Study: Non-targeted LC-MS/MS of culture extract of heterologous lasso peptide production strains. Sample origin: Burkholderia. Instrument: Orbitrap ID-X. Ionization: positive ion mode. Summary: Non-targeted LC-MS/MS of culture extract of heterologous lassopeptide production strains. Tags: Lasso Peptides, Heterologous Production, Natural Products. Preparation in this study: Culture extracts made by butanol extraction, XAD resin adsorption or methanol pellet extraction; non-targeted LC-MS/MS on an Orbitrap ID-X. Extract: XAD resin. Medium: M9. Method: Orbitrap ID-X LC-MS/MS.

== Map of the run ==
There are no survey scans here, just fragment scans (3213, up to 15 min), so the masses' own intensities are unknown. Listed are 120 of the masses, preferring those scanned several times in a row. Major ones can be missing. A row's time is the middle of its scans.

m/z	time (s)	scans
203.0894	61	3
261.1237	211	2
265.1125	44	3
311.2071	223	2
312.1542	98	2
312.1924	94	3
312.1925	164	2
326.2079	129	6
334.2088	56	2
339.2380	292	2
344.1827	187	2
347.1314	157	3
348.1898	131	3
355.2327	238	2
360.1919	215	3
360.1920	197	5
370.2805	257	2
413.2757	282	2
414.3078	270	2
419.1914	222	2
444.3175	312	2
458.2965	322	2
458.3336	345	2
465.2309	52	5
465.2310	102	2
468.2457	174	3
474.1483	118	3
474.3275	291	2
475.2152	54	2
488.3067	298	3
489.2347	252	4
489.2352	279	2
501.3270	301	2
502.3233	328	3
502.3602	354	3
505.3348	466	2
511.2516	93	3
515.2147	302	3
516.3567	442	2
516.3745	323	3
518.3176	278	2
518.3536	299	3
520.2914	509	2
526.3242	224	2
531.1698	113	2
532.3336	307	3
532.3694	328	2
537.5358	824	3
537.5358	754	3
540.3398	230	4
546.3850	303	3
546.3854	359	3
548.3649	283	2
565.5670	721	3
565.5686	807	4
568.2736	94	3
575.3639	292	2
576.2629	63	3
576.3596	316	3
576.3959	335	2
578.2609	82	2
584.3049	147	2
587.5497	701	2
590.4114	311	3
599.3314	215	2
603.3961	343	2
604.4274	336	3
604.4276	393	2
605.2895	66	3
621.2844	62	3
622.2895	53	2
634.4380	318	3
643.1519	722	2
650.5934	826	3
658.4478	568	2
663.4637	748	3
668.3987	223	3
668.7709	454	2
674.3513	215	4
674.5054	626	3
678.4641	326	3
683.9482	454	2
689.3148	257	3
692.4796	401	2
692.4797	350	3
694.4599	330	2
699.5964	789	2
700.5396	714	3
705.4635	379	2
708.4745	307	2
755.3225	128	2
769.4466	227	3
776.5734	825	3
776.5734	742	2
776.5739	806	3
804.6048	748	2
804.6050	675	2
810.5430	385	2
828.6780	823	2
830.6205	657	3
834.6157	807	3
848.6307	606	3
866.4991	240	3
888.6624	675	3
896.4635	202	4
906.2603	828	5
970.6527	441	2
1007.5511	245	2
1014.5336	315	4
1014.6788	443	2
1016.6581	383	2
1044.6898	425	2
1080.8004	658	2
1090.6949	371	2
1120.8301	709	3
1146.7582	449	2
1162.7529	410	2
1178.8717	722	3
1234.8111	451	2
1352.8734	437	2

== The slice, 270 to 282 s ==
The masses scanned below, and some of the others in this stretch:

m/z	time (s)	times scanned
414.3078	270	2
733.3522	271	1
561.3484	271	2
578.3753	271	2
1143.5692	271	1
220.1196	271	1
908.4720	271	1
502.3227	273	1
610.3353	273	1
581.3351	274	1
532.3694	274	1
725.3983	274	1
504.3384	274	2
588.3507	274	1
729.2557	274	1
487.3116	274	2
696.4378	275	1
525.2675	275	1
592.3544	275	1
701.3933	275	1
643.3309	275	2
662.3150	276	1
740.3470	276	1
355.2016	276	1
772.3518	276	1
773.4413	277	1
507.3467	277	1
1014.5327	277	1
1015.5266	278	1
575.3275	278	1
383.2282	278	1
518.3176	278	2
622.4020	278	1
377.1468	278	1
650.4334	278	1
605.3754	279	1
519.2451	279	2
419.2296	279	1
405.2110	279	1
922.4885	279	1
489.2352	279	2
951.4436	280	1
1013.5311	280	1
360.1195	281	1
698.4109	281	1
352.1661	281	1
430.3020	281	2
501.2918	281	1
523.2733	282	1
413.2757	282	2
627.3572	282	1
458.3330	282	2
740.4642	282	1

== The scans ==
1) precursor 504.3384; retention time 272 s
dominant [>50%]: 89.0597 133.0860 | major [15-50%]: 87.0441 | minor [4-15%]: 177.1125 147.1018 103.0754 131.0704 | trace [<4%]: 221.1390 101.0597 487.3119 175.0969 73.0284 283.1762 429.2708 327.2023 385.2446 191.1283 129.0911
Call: Ion C22H50NO11+, likely [M+NH4]+ of C22H46O11; structure open. Confidence 0.91.
Structure candidates for C22H46O11 [M+NH4]+, most likely first: 61% CCOCCOCCOCCOCCOCCOCCOCCOCCOCCOCCO; 3% OCCOCCOCCOCCOCCCCOCCOCCOCCOCCOCCO; 36% not listed
Fragment ions: 87.0441: C4H7O2+; 89.0597: C4H9O2+; 103.0754: C5H11O2+; 131.0704: C6H11O3+; 147.1018: C7H15O3+

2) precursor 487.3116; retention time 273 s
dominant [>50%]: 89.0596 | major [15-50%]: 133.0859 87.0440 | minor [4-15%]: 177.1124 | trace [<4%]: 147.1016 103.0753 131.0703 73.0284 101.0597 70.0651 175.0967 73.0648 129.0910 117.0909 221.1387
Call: Comes out with scan 1, and together they fit one molecule, C22H46O11, as [M+NH4]+ there and [M+H]+ here. So this ion is probably C22H47O11+.
Fragment ions: 87.0440: C4H7O2+; 89.0596: C4H9O2+

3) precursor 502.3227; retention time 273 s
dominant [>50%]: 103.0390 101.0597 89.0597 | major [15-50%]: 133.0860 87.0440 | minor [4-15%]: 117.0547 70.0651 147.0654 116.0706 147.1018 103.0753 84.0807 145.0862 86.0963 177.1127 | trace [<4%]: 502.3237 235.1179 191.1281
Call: Ion C22H48NO11+, likely [M+NH4]+ of C22H44O11; structure open. Confidence 0.97. Class: Carboxylic acids and derivatives.
Structure candidates for C22H44O11 [M+NH4]+, most likely first: 17% COC(=O)COCCOCCOCCOCCOCCOCCOCCOCCOC(C)C; 10% CC(C)(C)OC(=O)COCCOCCOCCOCCOCCOCCOCCOCCO; 73% not listed
Fragment ions: 87.0440: C4H7O2+; 89.0597: C4H9O2+; 101.0597: C5H9O2+; 103.0390: C4H7O3+; 103.0753: C5H11O2+; 117.0547: C5H9O3+; 145.0862: C7H13O3+; 147.0654: C6H11O4+; 147.1018: C7H15O3+; 502.3237: C22H48NO11+ precursor

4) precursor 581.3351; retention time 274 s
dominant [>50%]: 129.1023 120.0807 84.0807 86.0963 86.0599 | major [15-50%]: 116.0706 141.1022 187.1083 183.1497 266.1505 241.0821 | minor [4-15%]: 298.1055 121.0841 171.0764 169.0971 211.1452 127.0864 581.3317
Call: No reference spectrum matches. Candidate ion formulas, none certain: C30H50N2O7P+, score 0.12. Small ions: 171.0764 C7H11N2O3+, 169.0971 C8H13N2O2+, 141.1022 C7H13N2O+, 129.1023 C6H13N2O+, 127.0864 C6H11N2O+, 120.0807 C8H10N+, 116.0706 C5H10NO2+, 86.0963 C5H12N+, 86.0599 C4H8NO+, 84.0807 C5H10N+. Possible markers: 120.0807 (phenylalanine immonium), 86.0963 (leucine or isoleucine immonium), 84.0807 (lysine or pipecolate immonium).

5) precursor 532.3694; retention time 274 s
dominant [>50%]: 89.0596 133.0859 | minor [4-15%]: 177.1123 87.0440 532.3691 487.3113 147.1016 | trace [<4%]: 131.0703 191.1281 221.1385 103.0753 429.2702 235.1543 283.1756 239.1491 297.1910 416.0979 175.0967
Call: Ion C24H54NO11+, likely [M+NH4]+ of C24H50O11; structure open. Confidence 0.95. Class: Organooxygen compounds.
Structure candidates for C24H50O11 [M+NH4]+, most likely first: 8% CC(CO)OCC(C)OCC(C)OCC(C)OCCOCCOCCOCCOCCOCCO (in silico); 8% CCCCOCCOCCOCCOCCOCCOCCOCCOCCOCCOCCO; 4% CCC(C)OCCOCCOCCOCCOCCOCCOCCOCCOCCOCCO; 80% not listed
Fragment ions: 87.0440: C4H7O2+; 89.0596: C4H9O2+; 147.1016: C7H15O3+; 487.3113: C22H47O11+ (C2H7N lost); 532.3691: C24H54NO11+ precursor

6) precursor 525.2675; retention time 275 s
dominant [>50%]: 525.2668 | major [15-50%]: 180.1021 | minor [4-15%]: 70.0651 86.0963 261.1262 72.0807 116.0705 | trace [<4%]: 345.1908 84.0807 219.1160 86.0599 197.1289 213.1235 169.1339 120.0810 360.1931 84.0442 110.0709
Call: Comes out with scan 1, and the two masses fit one molecule, C22H46O11, as [M+NH4]+ there and [M+K]+ here. From this scan alone: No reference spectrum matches. Candidate ion formulas, none certain: C23H37N6O8+, score 0.21. Small ions: 169.1339 C9H17N2O+, 120.0810 C8H10N+, 116.0705 C5H10NO2+, 110.0709 C5H8N3+, 86.0963 C5H12N+, 86.0599 C4H8NO+, 84.0807 C5H10N+, 84.0442 C4H6NO+, 72.0807 C4H10N+, 70.0651 C4H8N+. Possible markers: 86.0963 (leucine or isoleucine immonium), 84.0807 (lysine or pipecolate immonium), 70.0651 (proline immonium).

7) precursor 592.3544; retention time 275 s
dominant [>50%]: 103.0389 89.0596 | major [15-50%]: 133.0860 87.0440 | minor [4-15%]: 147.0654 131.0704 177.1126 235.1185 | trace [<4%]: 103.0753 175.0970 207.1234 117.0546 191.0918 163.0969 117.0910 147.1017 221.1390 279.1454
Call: Ion C25H54NO14+, likely [M+NH4]+ of C25H50O14; structure open. Confidence 0.99.
Structure candidates for C25H50O14 [M+NH4]+, most likely first: 18% COC(=O)COCCOCCOCCOCCOCCOCCOCCOCCOCCOCCOCCO; 82% not listed
Fragment ions: 87.0440: C4H7O2+; 89.0596: C4H9O2+; 103.0389: C4H7O3+; 131.0704: C6H11O3+; 147.0654: C6H11O4+; 235.1185: C10H19O6+

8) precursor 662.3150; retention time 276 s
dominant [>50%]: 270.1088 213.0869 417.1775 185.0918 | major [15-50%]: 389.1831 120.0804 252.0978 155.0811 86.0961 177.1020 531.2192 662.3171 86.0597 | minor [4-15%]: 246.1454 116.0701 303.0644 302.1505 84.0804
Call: Ion C30H44N7O10+, likely [M+H]+ of C30H43N7O10; structure open. Confidence 1.00.
Fragment ions: 84.0804: C5H10N+; 86.0597: C4H8NO+; 86.0961: C5H12N+; 116.0701: C5H10NO2+; 120.0804: C8H10N+; 155.0811: C7H11N2O2+; 185.0918: C8H13N2O3+; 213.0869: C9H13N2O4+; 252.0978: C11H14N3O4+; 270.1088: C11H16N3O5+; 302.1505: C16H20N3O3+; 303.0644: C19H11O4+; 417.1775: C20H25N4O6+; 531.2192: C24H31N6O8+; 662.3171: C30H44N7O10+ precursor

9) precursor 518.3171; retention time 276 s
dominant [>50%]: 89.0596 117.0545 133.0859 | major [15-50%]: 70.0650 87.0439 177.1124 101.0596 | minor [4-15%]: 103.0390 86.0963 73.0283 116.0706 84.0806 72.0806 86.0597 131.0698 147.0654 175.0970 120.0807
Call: Composition C22H48NO12+; not identified further. Confidence 0.99. Class: Carboxylic acids and derivatives.
Fragment ions: 73.0283: C3H5O2+; 87.0439: C4H7O2+; 89.0596: C4H9O2+; 101.0596: C5H9O2+; 103.0390: C4H7O3+; 117.0545: C5H9O3+; 131.0698: C6H11O3+; 147.0654: C6H11O4+; 175.0970: C8H15O4+

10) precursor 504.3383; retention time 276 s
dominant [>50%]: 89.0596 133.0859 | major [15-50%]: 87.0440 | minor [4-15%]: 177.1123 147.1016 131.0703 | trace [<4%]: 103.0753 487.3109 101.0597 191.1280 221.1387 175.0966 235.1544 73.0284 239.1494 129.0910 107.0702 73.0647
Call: Ion C22H50NO11+, likely [M+NH4]+ of C22H46O11; structure open. Confidence 0.92. Class: Organooxygen compounds.
Structure candidates for C22H46O11 [M+NH4]+, most likely first: 61% CCOCCOCCOCCOCCOCCOCCOCCOCCOCCOCCO; 3% OCCOCCOCCOCCOCCCCOCCOCCOCCOCCOCCO; 36% not listed
Fragment ions: 87.0440: C4H7O2+; 89.0596: C4H9O2+; 131.0703: C6H11O3+; 147.1016: C7H15O3+

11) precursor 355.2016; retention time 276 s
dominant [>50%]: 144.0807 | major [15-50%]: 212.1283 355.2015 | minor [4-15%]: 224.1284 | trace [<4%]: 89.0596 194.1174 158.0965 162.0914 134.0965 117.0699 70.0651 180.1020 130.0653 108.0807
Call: Yohimbine, C21H26N2O3, [M+H]+, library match (level 2). SMILES COC(=O)C1C(O)CCC2CN3CCc4c([nH]c5ccccc45)C3CC21. Compound class: Alkaloids and derivatives / Yohimbine alkaloids.
Fragment ions: 117.0699: C9H9+; 130.0653: C9H8N+ indolylmethyl (quinolinium); 134.0965: C9H12N+; 144.0807: C10H10N+; 158.0965: C11H12N+; 162.0914: C10H12NO+; 180.1020: C10H14NO2+; 194.1174: C11H16NO2+; 212.1283: C11H18NO3+; 224.1284: C12H18NO3+; 355.2015: C21H27N2O3+ precursor

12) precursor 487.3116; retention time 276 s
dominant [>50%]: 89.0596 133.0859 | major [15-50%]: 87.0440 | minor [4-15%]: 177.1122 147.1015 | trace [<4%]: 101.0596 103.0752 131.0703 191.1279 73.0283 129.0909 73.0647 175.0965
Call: Appears at about the same time as scan 1, and the two masses fit one molecule, C22H46O11, as [M+NH4]+ there and [M+H]+ here. The ion is then C22H47O11+.
Fragment ions: 87.0440: C4H7O2+; 89.0596: C4H9O2+; 147.1015: C7H15O3+

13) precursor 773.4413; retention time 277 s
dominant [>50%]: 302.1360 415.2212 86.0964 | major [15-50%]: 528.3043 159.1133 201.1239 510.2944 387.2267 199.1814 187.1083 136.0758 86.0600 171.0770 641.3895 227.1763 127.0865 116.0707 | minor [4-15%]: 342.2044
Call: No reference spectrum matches. No formula scored well. Small ions: 171.0770 C7H11N2O3+, 159.1133 C7H15N2O2+, 136.0758 C8H10NO+, 127.0865 C6H11N2O+, 116.0707 C5H10NO2+, 86.0964 C5H12N+, 86.0600 C4H8NO+. Possible markers: 136.0758 (tyrosine immonium), 86.0964 (leucine or isoleucine immonium).

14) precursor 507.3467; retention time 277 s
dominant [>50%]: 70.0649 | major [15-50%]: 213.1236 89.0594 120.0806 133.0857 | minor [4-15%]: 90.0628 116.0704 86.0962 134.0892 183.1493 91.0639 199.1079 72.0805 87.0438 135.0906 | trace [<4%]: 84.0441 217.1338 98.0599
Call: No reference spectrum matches. Candidate ion formulas, none certain: C25H51N2O6S+, score 0.24. Small ions: 120.0806 C8H10N+, 116.0704 C5H10NO2+, 89.0594 C4H9O2+, 87.0438 C4H7O2+, 86.0962 C5H12N+, 72.0805 C4H10N+, 70.0649 C4H8N+. Possible markers: 120.0806 (phenylalanine immonium), 89.0594 (polyethylene glycol unit), 70.0649 (proline immonium).

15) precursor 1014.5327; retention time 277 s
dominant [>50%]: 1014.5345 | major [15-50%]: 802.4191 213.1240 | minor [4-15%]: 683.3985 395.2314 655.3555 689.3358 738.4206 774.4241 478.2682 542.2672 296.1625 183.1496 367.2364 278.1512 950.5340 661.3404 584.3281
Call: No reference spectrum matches. No formula scored well.

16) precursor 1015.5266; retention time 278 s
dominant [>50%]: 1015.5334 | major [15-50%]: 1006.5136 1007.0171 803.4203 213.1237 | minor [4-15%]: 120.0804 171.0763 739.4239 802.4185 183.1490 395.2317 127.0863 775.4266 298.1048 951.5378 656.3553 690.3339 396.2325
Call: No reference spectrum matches. No formula scored well. Small ions: 171.0763 C7H11N2O3+, 127.0863 C6H11N2O+, 120.0804 C8H10N+. Possible markers: 120.0804 (phenylalanine immonium).

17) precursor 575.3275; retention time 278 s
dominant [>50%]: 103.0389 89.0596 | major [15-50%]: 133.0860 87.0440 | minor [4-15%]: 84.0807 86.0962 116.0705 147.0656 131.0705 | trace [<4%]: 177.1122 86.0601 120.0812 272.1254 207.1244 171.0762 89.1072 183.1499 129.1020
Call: Comes out with scan 7, and together they fit one molecule, C25H50O14, as [M+NH4]+ there and [M+H]+ here. Without that clue: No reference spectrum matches. No formula scored well. Small ions: 147.0656 C6H11O4+, 116.0705 C5H10NO2+, 103.0389 C4H7O3+, 89.0596 C4H9O2+, 87.0440 C4H7O2+, 86.0962 C5H12N+, 84.0807 C5H10N+. Possible markers: 89.0596 (polyethylene glycol unit).

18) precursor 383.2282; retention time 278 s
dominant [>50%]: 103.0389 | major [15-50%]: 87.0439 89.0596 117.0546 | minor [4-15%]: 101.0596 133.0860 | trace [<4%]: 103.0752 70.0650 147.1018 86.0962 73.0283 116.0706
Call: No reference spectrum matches. Candidate ion formulas, none certain: C17H35O9+, score 0.89. If right, neutral C17H34O9, [M+H]+. Under C17H35O9+: peaks explained: 117.0546 C5H9O3+, 103.0389 C4H7O3+, 101.0596 C5H9O2+, 89.0596 C4H9O2+, 87.0439 C4H7O2+.

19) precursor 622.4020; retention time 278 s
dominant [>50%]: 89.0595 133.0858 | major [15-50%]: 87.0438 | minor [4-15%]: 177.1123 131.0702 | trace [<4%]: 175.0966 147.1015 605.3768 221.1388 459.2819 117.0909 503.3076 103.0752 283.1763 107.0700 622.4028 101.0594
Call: Ion C27H60NO14+, likely [M+NH4]+ of C27H56O14; structure open. Confidence 0.95. Class: Organooxygen compounds.
Fragment ions: 87.0438: C4H7O2+; 89.0595: C4H9O2+; 131.0702: C6H11O3+; 622.4028: C27H60NO14+ precursor

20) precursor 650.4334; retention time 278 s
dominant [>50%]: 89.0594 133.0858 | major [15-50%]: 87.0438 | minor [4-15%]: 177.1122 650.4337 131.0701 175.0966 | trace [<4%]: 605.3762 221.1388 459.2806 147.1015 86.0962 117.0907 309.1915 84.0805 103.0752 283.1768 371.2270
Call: Ion C29H64NO14+, likely [M+NH4]+ of C29H60O14; structure open. Confidence 0.91. Class: Organooxygen compounds.
Fragment ions: 87.0438: C4H7O2+; 89.0594: C4H9O2+; 131.0701: C6H11O3+; 175.0966: C8H15O4+; 650.4337: C29H64NO14+ precursor

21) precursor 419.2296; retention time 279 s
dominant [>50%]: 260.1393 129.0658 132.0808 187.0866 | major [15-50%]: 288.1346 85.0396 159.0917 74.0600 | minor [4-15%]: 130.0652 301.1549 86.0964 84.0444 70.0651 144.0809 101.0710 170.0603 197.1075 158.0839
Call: Tentatively CCC(C)C(NC(=O)C(Cc1c[nH]c2ccccc12)NC(=O)C(N)C(C)O)C(=O)O or a related isomer (C21H30N4O5, [M+H]+). Confidence 0.52.
Fragment ions: 70.0651: C4H8N+; 74.0600: C3H8NO+; 84.0444: C4H6NO+; 85.0396: C3H5N2O+; 86.0964: C5H12N+; 101.0710: C4H9N2O+; 129.0658: C5H9N2O2+; 130.0652: C9H8N+; 132.0808: C9H10N+; 144.0809: C10H10N+; 159.0917: C10H11N2+; 170.0603: C11H8NO+; 187.0866: C11H11N2O+; 197.1075: C13H13N2+; 260.1393: C14H18N3O2+; 288.1346: C15H18N3O3+; 301.1549: C17H21N2O3+

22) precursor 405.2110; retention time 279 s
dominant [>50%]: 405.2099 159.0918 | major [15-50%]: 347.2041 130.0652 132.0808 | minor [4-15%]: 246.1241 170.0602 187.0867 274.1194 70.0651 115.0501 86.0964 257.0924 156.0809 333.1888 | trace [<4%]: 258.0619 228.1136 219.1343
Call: Ion formula probably C18H30N4NaO5+. Another ion of the same compound would help confirm this. Confidence 0.69.
Fragment ions: 70.0651: C4H8N+; 86.0964: C5H12N+; 115.0501: C4H7N2O2+; 130.0652: C9H8N+; 132.0808: C9H10N+; 156.0809: C11H10N+; 159.0918: C10H11N2+; 170.0602: C11H8NO+; 187.0867: C11H11N2O+; 219.1343: C9H19N2O4+; 246.1241: C13H16N3O2+; 333.1888: C15H26N4NaO3+ (C3H4O2 lost); 405.2099: C18H30N4NaO5+ precursor

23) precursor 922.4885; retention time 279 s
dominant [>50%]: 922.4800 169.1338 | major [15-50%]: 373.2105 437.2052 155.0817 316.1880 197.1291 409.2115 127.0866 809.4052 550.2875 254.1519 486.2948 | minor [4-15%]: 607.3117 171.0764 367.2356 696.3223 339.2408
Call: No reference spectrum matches. No formula scored well. Small ions: 171.0764 C7H11N2O3+, 169.1338 C9H17N2O+, 155.0817 C7H11N2O2+, 127.0866 C6H11N2O+.

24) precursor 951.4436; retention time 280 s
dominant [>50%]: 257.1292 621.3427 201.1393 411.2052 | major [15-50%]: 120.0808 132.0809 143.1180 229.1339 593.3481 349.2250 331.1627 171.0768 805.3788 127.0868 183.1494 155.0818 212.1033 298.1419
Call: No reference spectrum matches. No formula scored well. Small ions: 171.0768 C7H11N2O3+, 155.0818 C7H11N2O2+, 143.1180 C7H15N2O+, 132.0809 C9H10N+, 127.0868 C6H11N2O+, 120.0808 C8H10N+. Possible markers: 120.0808 (phenylalanine immonium).

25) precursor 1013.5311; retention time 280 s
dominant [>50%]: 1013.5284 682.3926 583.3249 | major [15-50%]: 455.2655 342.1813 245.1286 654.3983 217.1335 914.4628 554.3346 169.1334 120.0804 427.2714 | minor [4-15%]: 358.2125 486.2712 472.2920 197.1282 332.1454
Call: Ion formula probably C46H74N10NaO14+. Another ion of the same compound would help confirm this. Confidence 0.59.
Fragment ions: 120.0804: C8H10N+; 169.1334: C9H17N2O+; 197.1282: C10H17N2O2+; 217.1335: C13H17N2O+; 245.1286: C14H17N2O2+; 332.1454: C13H22N3O7+; 342.1813: C19H24N3O3+; 358.2125: C20H28N3O3+; 914.4628: C43H64N9O13+; 1013.5284: C46H74N10NaO14+ precursor

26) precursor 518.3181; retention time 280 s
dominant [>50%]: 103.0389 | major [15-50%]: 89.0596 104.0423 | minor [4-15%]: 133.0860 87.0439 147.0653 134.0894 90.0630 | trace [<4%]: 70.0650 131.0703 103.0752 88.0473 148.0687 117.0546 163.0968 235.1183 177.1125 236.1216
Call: Ion C22H48NO12+, likely [M+NH4]+ of C22H44O12; structure open. Confidence 0.89. Class: Carboxylic acids and derivatives.
Structure candidates for C22H44O12 [M+NH4]+, most likely first: 20% CCOC(=O)COCCOCCOCCOCCOCCOCCOCCOCCOCCO (in silico); 3% COC(=O)CCOCCOCCOCCOCCOCCOCCOCCOCCOCCO; 77% not listed
Fragment ions: 87.0439: C4H7O2+; 89.0596: C4H9O2+; 103.0389: C4H7O3+; 147.0653: C6H11O4+

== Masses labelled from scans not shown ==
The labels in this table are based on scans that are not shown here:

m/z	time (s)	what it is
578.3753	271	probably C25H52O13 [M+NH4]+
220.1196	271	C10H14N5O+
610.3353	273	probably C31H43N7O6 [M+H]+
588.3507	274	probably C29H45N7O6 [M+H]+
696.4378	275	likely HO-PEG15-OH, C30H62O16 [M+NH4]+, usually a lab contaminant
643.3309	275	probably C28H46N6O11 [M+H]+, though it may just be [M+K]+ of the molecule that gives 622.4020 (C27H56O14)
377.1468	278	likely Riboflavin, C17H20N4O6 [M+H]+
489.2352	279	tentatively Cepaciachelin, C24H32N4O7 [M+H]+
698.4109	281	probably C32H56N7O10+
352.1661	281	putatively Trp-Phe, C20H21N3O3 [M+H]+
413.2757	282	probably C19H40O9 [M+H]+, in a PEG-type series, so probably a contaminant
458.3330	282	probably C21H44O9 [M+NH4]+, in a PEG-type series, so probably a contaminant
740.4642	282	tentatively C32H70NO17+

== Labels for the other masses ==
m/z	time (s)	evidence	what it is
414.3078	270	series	probably an ethoxylated polymer, one of a series 44.026 Da apart in neutral mass
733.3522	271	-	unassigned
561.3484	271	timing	probably [M+H]+ of the molecule that gives 578.3753 (C25H52O13)
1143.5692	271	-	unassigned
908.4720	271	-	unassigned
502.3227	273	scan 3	probably C22H44O11 [M+NH4]+, in a PEG-type series, so probably a contaminant
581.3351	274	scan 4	unassigned
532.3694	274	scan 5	probably C24H50O11 [M+NH4]+, in a PEG-type series, so probably a contaminant
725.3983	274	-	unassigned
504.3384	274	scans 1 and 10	probably C22H46O11 [M+NH4]+, in a PEG-type series, so probably a contaminant
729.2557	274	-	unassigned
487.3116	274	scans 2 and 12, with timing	probably [M+H]+ of the molecule that gives 504.3384 (C22H46O11), in a PEG-type series, so probably a contaminant
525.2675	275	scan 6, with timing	probably [M+K]+ of the molecule that gives 504.3384 (C22H46O11), in a PEG-type series, so probably a contaminant
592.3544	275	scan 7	probably C25H50O14 [M+NH4]+
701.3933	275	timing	probably [M+Na]+ of the molecule that gives 696.4378 (likely HO-PEG15-OH), usually a lab contaminant
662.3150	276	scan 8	probably C30H43N7O10 [M+H]+
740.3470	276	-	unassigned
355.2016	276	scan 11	putatively Yohimbine, C21H26N2O3 [M+H]+
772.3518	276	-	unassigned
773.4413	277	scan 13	unassigned
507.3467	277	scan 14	unassigned
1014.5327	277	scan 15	unassigned
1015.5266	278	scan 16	unassigned
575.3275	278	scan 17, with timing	probably [M+H]+ of the molecule that gives 592.3544 (C25H50O14)
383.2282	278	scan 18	unassigned
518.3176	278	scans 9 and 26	probably C22H44O12 [M+NH4]+, in a PEG-type series, so probably a contaminant
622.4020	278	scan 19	probably C27H56O14 [M+NH4]+
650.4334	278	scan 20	probably C29H60O14 [M+NH4]+, in a PEG-type series, so probably a contaminant
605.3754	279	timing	probably [M+H]+ of the molecule that gives 622.4020 (C27H56O14)
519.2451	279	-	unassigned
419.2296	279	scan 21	tentatively CCC(C)C(NC(=O)C(Cc1c[nH]c2ccccc12)NC(=O)C(N)C(C)O)C(=O)O or an isomer, C21H30N4O5 [M+H]+
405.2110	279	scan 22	tentatively C18H30N4NaO5+
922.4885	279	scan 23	unassigned
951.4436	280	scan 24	unassigned
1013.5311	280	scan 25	tentatively C46H74N10NaO14+
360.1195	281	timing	probably [M+H-NH3]+ of the molecule that gives 377.1468 (likely Riboflavin)
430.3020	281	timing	probably [M+NH4]+ of the molecule that gives 413.2757 (C19H40O9), in a PEG-type series, so probably a contaminant
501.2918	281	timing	probably [M+H]+ of the molecule that gives 518.3176 (C22H44O12), in a PEG-type series, so probably a contaminant
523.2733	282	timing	probably [M+Na]+ of the molecule that gives 518.3176 (C22H44O12), in a PEG-type series, so probably a contaminant
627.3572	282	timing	probably [M+Na]+ of the molecule that gives 622.4020 (C27H56O14)

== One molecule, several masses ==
- At 271 s, 2 masses probably come from one molecule, C25H52O13: 578.3753 [M+NH4]+ and 561.3484 [M+H]+.
- At 274 s, 3 masses probably come from one molecule, C22H46O11, in a PEG-type series, so probably a contaminant: 504.3384 [M+NH4]+, 487.3116 [M+H]+ and 525.2675 [M+K]+.
- At 275 s, 2 masses probably come from one molecule, likely HO-PEG15-OH (C30H62O16), usually a lab contaminant: 696.4378 [M+NH4]+ and 701.3933 [M+Na]+.
- At 275 s, 2 masses probably come from one molecule, C25H50O14: 592.3544 [M+NH4]+ and 575.3275 [M+H]+.
- At 278 s, 3 masses probably come from one molecule, C22H44O12, in a PEG-type series, so probably a contaminant: 518.3176 [M+NH4]+, 501.2918 [M+H]+ and 523.2733 [M+Na]+.
- At 278 s, 3 masses probably come from one molecule, C27H56O14: 622.4020 [M+NH4]+, 605.3754 [M+H]+ and 627.3572 [M+Na]+.
- At 278 s, 2 masses probably come from one molecule, likely Riboflavin (C17H20N4O6): 377.1468 [M+H]+ and 360.1195 [M+H-NH3]+.
- At 282 s, 2 masses probably come from one molecule, C19H40O9, in a PEG-type series, so probably a contaminant: 413.2757 [M+H]+ and 430.3020 [M+NH4]+.